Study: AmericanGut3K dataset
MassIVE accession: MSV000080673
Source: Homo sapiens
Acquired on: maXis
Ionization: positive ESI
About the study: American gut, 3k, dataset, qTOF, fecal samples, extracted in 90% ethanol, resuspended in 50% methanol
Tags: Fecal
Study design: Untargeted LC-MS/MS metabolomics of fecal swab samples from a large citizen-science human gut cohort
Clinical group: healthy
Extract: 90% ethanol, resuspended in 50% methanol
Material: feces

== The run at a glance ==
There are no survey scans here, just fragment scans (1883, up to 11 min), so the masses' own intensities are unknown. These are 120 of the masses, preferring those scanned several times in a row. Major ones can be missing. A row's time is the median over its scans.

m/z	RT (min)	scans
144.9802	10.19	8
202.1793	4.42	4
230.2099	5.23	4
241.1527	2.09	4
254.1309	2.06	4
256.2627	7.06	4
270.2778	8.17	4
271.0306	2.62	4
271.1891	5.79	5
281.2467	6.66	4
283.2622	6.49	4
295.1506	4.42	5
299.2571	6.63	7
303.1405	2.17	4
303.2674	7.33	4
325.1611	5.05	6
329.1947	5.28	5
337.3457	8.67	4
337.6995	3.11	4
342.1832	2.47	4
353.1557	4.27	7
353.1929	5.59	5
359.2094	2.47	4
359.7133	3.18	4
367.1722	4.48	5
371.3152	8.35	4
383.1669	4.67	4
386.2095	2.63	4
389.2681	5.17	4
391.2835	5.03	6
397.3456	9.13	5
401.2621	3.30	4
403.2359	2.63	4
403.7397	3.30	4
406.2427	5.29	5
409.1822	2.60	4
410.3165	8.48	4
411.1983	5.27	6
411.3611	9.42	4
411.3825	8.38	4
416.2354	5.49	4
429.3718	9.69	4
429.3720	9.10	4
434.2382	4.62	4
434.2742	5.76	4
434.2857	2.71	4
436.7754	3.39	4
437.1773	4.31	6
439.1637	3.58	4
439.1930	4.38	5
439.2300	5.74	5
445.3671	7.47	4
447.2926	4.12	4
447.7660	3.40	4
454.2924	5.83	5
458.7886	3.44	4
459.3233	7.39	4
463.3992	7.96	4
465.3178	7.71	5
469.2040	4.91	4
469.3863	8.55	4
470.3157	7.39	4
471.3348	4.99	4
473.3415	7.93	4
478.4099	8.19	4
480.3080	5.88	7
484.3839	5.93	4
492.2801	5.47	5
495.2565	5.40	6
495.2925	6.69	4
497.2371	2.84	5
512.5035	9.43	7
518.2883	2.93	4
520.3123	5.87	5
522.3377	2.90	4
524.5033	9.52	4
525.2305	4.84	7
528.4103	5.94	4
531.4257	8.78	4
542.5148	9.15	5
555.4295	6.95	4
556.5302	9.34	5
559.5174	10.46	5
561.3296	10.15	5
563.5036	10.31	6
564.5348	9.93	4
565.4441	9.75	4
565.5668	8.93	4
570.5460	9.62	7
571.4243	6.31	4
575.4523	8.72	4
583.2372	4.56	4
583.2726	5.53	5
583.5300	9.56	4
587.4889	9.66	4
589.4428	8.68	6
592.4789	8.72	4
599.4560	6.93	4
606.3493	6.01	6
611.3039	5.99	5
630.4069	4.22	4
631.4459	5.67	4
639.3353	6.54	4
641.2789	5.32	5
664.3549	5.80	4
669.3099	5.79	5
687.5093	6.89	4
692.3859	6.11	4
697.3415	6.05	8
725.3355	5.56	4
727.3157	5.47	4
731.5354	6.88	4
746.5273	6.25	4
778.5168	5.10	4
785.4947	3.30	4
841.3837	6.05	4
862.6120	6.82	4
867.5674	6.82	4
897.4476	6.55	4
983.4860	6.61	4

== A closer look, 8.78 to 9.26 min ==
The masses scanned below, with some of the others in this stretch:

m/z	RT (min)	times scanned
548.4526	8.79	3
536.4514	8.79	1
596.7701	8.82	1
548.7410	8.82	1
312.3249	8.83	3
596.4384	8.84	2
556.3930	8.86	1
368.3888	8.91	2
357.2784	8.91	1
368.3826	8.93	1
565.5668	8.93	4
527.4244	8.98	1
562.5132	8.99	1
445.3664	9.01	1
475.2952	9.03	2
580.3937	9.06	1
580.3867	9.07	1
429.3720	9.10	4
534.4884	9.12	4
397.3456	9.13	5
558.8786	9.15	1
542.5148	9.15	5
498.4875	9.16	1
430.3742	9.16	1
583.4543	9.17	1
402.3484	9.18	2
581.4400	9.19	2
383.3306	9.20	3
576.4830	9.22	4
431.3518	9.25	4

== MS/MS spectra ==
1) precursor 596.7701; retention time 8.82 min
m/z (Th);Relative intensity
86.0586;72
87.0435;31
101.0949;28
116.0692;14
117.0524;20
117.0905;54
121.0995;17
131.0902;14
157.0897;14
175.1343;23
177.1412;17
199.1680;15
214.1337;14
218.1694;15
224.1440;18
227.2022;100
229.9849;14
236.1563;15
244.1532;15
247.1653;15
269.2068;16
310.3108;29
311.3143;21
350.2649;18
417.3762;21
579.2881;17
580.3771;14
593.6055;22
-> By mass alone: 117.0905 C6H13O2+, 116.0692 C5H10NO2+, 87.0435 C4H7O2+, 86.0586 C4H8NO+.

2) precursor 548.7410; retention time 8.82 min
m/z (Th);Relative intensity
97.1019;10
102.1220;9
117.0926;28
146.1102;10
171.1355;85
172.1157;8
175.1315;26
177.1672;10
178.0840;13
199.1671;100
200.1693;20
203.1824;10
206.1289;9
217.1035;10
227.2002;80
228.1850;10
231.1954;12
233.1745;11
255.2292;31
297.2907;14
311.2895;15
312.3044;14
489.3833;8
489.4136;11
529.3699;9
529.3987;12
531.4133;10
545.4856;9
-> Not annotated.

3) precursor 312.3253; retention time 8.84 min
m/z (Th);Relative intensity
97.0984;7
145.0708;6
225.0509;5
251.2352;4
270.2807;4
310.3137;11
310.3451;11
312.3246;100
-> Composition C20H42NO+; not identified further. This scan alone may not settle the call.

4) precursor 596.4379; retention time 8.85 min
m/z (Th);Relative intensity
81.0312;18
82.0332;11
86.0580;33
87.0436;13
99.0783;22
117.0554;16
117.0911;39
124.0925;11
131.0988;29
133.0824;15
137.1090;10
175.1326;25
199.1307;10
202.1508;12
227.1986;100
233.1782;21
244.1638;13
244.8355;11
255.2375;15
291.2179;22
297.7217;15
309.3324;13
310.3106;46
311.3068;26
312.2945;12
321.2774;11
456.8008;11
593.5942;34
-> By mass alone: 117.0911 C6H13O2+, 87.0436 C4H7O2+.

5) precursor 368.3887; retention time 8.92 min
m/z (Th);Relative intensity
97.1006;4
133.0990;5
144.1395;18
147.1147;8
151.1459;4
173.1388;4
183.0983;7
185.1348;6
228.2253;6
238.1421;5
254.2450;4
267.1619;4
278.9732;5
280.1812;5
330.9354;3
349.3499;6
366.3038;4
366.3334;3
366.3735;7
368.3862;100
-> Best ion formula, uncertain: C24H50NO+.

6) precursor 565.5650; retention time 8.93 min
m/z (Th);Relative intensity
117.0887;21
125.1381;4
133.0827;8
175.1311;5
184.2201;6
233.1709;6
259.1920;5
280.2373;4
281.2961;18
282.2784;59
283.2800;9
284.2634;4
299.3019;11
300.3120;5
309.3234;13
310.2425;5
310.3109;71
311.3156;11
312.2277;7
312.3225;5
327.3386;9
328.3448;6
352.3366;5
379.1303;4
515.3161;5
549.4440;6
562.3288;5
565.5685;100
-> Not annotated.

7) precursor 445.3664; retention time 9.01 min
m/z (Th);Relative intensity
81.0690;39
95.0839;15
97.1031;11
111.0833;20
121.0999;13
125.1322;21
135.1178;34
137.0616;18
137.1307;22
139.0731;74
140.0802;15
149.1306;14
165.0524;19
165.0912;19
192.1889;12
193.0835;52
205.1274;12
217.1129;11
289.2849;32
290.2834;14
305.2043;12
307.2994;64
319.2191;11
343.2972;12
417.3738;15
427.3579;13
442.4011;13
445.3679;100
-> Best ion formula, uncertain: C29H49O3+. This scan alone may not settle the call.

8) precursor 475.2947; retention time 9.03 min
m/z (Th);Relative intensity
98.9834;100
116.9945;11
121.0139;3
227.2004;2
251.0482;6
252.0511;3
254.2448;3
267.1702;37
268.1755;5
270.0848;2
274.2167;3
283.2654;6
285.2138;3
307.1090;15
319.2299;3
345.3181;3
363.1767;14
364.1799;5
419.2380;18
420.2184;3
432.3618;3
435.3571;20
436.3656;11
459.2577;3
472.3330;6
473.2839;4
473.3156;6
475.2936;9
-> Best ion formula, uncertain: C28H44O4P+. This scan alone may not settle the call. Estimated probability 0.88.
Ranked candidates for C28H43O4P [M+H]+: CC(C)(C)CC(C)(C)c1ccc(OP(=O)(O)Oc2ccc(C(C)(C)CC(C)(C)C)cc2)cc1 0.12; bis(2,4-ditert-butylphenyl) hydrogen phosphate, CC(C)(C)c1ccc(OP(=O)(O)Oc2ccc(C(C)(C)C)cc2C(C)(C)C)c(C(C)(C)C)c1 0.04; other 0.84
Peak formulas, by exact mass: 98.9834 = H4O4P+; 267.1702 = C12H28O4P+; 307.1090 = C16H20O4P+; 475.2936 = C28H44O4P+ (precursor)

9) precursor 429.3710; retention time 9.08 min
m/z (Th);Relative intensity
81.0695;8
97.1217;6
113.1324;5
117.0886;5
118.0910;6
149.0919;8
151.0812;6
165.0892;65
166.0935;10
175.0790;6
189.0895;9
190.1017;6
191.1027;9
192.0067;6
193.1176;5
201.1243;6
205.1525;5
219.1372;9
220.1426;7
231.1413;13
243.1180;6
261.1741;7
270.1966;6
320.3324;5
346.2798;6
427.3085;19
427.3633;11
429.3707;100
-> Composition C29H49O2+; not identified further. This scan alone may not settle the call. Estimated probability 0.93.
Peak formulas, by exact mass: 81.0695 = C6H9+; 113.1324 = C8H17+; 165.0892 = C10H13O2+; 189.0895 = C12H13O2+; 219.1372 = C14H19O2+; 429.3707 = C29H49O2+ (precursor)

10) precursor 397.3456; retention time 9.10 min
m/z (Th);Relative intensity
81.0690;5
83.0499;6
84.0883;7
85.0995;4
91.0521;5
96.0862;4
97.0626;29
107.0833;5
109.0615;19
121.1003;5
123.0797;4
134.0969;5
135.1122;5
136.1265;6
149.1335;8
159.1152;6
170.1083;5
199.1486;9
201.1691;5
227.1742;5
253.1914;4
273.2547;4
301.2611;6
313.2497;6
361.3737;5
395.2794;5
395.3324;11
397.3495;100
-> By mass alone: 159.1152 C12H15+, 121.1003 C9H13+, 81.0690 C6H9+.

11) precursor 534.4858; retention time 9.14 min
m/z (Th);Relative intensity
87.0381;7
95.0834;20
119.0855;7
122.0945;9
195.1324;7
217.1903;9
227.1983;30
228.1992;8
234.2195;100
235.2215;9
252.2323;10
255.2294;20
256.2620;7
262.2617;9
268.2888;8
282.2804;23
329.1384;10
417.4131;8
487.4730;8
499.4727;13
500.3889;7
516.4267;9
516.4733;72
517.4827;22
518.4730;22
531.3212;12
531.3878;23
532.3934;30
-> Probably Cer 34:3;O2, C34H63NO3, as [M+H]+. Estimated probability 0.75.
Peak formulas, by exact mass: 119.0855 = C9H11+; 227.1983 = C14H27O2+; 234.2195 = C16H28N+; 255.2294 = C16H31O2+; 256.2620 = C16H34NO+; 499.4727 = C34H61NO+•; 516.4733 = C34H62NO2+ (H2O lost); 517.4827 = C34H63NO2+•

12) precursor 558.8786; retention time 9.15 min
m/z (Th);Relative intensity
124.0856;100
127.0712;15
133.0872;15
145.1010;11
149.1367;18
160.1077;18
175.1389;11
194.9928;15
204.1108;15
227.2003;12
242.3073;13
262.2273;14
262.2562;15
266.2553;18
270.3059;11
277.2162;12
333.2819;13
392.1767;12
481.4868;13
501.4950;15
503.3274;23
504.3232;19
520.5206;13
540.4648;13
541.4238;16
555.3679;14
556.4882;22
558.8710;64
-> By mass alone: 145.1010 C11H13+, 124.0856 C6H10N3+.

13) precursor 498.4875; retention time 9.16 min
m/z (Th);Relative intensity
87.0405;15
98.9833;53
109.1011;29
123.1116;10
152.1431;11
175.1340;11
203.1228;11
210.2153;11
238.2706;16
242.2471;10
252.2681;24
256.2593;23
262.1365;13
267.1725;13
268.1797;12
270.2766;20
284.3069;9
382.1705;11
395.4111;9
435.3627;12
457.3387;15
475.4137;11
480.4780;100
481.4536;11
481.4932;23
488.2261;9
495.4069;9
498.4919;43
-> Composition C31H64NO3+; not identified further.

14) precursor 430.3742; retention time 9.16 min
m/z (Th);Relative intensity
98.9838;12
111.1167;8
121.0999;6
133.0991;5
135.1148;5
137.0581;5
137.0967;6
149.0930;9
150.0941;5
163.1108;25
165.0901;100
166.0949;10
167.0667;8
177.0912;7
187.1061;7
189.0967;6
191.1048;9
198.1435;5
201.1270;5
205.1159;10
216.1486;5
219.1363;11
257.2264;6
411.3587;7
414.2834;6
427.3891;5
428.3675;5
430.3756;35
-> Best ion formula, uncertain: C29H49O2+. What was isolated is the M+1 isotope of that ion. Estimated probability 0.70.

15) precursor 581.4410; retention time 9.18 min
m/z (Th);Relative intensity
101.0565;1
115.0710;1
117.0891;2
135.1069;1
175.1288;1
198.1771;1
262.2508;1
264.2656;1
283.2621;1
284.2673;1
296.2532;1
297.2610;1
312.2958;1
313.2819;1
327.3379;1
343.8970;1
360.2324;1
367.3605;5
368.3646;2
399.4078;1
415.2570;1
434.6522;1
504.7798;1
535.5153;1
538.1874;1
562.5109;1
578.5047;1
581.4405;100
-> Unknown.

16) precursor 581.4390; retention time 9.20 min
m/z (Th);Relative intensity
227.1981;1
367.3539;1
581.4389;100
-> Composition C32H62NaO7+; not identified further. This ion alone may not settle the call. Estimated probability 0.92.
Peak formulas, by exact mass: 227.1981 = C14H27O2+; 367.3539 = C24H47O2+; 581.4389 = C32H62NaO7+ (precursor)

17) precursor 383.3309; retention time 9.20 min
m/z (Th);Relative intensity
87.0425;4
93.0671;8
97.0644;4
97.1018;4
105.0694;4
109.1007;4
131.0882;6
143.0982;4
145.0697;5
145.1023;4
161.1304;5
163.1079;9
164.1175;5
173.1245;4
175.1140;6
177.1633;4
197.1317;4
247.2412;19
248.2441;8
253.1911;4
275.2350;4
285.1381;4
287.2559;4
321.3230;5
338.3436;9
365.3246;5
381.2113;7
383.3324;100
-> By mass alone: 109.1007 C8H13+, 105.0694 C8H9+, 97.0644 C6H9O+, 87.0425 C4H7O2+.

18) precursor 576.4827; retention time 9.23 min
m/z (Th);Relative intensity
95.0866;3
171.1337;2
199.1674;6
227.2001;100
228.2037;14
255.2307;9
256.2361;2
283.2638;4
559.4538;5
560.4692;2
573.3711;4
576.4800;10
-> Tentatively CCCCCCCCCCCC(=O)OCCOCCOCCOCCOC(=O)CCCCCCCCCCC or a related isomer (C32H62O7, [M+NH4]+). Estimated probability 0.64. Class: Glycerolipids.
Peak formulas, by exact mass: 199.1674 = C12H23O2+; 227.2001 = C14H27O2+; 255.2307 = C16H31O2+; 559.4538 = C32H63O7+ (NH3 lost); 576.4800 = C32H66NO7+ (precursor)

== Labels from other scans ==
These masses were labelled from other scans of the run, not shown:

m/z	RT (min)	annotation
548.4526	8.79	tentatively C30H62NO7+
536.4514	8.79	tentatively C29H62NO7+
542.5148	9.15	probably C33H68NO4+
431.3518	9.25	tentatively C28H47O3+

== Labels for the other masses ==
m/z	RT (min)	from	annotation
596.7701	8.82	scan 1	not assigned
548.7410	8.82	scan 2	not assigned
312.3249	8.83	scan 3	probably C20H42NO+
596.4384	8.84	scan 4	not assigned
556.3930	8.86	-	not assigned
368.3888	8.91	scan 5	tentatively C24H50NO+
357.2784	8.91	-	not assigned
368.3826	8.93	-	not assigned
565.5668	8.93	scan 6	not assigned
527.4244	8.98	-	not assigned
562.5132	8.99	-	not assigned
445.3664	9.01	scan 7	tentatively C29H49O3+
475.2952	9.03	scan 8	tentatively C28H44O4P+
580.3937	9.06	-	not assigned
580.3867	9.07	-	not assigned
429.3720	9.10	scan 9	probably C29H49O2+
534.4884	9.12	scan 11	likely Cer 34:3;O2, C34H63NO3 [M+H]+
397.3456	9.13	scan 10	not assigned
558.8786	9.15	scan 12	not assigned
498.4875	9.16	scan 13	probably C31H64NO3+
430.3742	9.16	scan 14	perhaps an isotope peak of C29H49O2+
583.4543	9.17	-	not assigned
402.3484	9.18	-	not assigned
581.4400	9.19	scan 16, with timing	probably [M+Na]+ of the molecule that gives 576.4830 (C32H62O7), usually a lab contaminant
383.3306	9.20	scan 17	not assigned
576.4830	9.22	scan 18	tentatively CCCCCCCCCCCC(=O)OCCOCCOCCOCCOC(=O)CCCCCCCCCCC or an isomer, C32H62O7 [M+NH4]+, usually a lab contaminant

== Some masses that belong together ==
- At 9.22 min, 2 masses probably come from one molecule, tentatively CCCCCCCCCCCC(=O)OCCOCCOCCOCCOC(=O)CCCCCCCCCCC or an isomer (C32H62O7), usually a lab contaminant: 576.4830 [M+NH4]+ and 581.4400 [M+Na]+.